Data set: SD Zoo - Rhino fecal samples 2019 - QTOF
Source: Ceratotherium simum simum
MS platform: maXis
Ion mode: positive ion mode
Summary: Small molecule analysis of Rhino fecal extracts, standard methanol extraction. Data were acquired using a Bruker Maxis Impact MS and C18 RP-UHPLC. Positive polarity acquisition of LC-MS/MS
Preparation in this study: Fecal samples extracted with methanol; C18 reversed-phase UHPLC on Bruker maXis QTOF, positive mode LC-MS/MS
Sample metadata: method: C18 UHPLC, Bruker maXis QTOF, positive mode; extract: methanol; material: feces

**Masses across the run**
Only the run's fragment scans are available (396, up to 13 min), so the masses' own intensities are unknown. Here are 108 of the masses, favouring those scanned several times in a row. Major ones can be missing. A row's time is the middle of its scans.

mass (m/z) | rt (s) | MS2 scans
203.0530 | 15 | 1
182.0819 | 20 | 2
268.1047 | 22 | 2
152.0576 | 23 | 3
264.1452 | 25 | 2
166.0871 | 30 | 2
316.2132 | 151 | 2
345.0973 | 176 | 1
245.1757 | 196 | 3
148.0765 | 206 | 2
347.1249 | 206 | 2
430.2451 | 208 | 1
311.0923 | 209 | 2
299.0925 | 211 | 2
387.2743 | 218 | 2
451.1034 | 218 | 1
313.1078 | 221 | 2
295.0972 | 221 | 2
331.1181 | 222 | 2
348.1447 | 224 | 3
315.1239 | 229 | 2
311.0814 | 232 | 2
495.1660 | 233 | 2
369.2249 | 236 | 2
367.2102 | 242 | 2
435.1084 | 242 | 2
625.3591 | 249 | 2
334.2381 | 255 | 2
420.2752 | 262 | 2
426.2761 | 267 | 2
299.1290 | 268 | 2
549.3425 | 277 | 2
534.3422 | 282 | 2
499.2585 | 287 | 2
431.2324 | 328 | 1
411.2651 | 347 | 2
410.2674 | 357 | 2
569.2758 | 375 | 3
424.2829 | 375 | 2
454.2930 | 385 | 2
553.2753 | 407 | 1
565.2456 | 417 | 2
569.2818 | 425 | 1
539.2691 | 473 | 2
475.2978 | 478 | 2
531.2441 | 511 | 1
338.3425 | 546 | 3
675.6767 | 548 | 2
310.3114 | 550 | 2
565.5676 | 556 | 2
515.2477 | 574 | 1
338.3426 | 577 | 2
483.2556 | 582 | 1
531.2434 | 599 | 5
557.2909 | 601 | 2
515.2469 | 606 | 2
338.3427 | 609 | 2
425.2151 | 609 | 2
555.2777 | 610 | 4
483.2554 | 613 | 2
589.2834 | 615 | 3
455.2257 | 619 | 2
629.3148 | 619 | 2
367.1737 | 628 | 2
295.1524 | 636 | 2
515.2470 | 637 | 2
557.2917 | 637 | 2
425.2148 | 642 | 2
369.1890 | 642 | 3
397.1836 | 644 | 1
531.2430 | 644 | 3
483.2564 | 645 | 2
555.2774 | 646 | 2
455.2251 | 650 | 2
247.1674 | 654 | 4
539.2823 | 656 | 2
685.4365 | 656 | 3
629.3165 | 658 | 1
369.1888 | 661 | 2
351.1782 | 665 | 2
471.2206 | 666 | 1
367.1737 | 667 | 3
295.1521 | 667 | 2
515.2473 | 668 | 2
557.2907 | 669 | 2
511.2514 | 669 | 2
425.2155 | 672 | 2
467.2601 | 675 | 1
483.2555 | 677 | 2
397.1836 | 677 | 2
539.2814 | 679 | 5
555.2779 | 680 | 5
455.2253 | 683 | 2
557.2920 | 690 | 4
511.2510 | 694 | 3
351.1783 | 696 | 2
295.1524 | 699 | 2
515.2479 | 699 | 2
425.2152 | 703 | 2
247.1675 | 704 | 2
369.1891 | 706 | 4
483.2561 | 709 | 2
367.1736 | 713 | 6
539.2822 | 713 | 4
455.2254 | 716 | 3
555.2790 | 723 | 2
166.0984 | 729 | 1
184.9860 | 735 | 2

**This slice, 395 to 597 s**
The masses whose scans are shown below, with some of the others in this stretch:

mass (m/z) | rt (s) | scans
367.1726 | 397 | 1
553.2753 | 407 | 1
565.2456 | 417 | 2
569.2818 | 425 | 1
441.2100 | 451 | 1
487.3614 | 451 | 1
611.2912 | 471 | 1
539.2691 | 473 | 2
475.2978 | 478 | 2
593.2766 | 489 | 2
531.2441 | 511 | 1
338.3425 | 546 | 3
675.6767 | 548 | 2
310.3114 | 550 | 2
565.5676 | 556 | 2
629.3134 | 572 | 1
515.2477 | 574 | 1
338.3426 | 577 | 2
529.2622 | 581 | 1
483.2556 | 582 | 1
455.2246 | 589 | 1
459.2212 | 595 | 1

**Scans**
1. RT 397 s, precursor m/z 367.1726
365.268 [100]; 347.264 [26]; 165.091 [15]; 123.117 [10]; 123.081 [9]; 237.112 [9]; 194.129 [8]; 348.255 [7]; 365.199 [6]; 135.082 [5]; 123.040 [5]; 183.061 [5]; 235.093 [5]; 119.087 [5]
Ion formula probably C17H28NaO7+. This spectrum alone may not be enough to confirm it. Much of the strong signal is not assigned to this ion.

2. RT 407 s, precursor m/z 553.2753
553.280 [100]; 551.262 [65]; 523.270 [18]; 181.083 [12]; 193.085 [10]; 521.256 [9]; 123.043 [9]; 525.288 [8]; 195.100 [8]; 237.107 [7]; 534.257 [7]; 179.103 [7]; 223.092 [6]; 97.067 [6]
Ion formula probably C30H42NaO8+. A better scan would help confirm this. Confidence 0.73.

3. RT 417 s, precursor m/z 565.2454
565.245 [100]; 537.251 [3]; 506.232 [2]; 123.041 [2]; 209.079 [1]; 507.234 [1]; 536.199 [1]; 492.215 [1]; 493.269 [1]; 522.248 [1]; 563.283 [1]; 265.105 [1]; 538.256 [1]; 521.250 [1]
Ion C33H33N4O5+, likely [M+H]+ of C33H32N4O5; structure open. A better scan would help confirm this. Confidence 0.70.
Candidates for C33H32N4O5 [M+H]+, with the chance of each: C=CC1=C(C)c2nc1cc1[nH]c(cc3nc(cc4[nH]c([o+]2)c(C=C)c4C)C(C)=C3CCC(=O)O)c(CCC(=O)[O-])c1C, p=0.11; C=Cc1c(C)c2cc3nc(c4c5nc(cc6[nH]c(cc1[nH]2)c(C)c6CC)C(C)=C5C(=O)OC(=O)C4)C(CCC(=O)O)C3, p=0.09; none of these, p=0.80

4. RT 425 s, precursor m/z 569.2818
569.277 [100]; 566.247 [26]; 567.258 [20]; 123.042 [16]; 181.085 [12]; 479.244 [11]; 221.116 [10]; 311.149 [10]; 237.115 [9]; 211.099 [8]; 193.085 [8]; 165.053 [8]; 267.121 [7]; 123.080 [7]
Ion formula probably C33H37N4O5+. A better scan would help confirm this. Confidence 0.76.

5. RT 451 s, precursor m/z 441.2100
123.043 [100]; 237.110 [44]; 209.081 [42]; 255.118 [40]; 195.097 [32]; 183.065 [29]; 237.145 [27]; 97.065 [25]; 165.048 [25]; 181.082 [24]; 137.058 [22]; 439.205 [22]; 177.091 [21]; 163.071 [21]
Ion C20H34NaO9+, likely [M+Na]+ of C20H34O9; structure open. A better scan would help confirm this. Confidence 0.81.

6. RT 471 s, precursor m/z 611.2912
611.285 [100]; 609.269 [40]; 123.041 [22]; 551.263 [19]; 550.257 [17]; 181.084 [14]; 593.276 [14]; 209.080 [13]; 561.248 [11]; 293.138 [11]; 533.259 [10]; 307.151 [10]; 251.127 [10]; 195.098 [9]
Ion formula probably C35H39N4O6+. Confidence 0.88. Likely class: Tetrapyrroles and derivatives. A better scan would help confirm this.
Candidates for C35H38N4O6 [M+H]+, with the chance of each: CCc1c2[nH]c(c1C)C=C1NC(=C3c4[nH]c(c(C)c4C(=O)C3C(=O)OC)C=c3[nH]c(c(C=O)c3CC)=C2)C(CCC(=O)O)C1C, p=0.16; none of these, p=0.84

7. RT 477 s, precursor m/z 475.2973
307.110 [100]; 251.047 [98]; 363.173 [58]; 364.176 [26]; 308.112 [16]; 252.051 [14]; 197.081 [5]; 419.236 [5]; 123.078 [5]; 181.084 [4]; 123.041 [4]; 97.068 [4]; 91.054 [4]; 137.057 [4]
Ion C28H44O4P+, likely [M+H]+ of C28H43O4P; structure open. Confidence 0.88. Likely class: Organic phosphoric acids and derivatives.

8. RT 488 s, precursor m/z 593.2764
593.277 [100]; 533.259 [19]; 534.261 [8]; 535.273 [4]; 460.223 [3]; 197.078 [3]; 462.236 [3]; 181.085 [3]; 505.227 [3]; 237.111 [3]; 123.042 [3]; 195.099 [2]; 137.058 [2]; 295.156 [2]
Ion formula probably C32H42NaO9+. A better scan would help confirm this. Confidence 0.74.

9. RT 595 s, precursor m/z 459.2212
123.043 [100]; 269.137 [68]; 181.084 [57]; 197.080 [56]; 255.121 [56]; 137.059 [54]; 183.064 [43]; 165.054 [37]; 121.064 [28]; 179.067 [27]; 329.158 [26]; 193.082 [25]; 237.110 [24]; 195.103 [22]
Ion formula C20H36NaO10+; adduct and structure open. This ion alone may not settle the call. Confidence 0.90.

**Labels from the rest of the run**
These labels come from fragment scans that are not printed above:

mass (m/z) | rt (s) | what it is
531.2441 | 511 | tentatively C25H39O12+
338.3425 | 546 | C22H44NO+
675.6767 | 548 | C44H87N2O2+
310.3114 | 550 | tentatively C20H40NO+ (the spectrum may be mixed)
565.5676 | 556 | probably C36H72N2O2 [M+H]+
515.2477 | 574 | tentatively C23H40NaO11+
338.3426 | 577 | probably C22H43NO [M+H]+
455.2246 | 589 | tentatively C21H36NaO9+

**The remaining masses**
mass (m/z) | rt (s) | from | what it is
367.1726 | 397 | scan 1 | tentatively C17H28NaO7+ (the spectrum may be mixed)
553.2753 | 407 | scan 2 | tentatively C30H42NaO8+
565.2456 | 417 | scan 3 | probably C33H32N4O5 [M+H]+
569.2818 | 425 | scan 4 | tentatively C33H37N4O5+
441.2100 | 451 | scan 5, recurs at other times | probably C20H34O9 [M+Na]+ (perhaps background, or a peak's tail)
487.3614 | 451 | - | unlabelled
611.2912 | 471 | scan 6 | tentatively C35H39N4O6+
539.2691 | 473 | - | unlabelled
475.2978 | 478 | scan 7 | probably C28H43O4P [M+H]+
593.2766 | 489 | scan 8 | tentatively C32H42NaO9+
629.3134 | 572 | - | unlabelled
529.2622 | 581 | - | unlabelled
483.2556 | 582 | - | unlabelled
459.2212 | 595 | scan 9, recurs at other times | probably C20H36NaO10+ (perhaps background, or a peak's tail)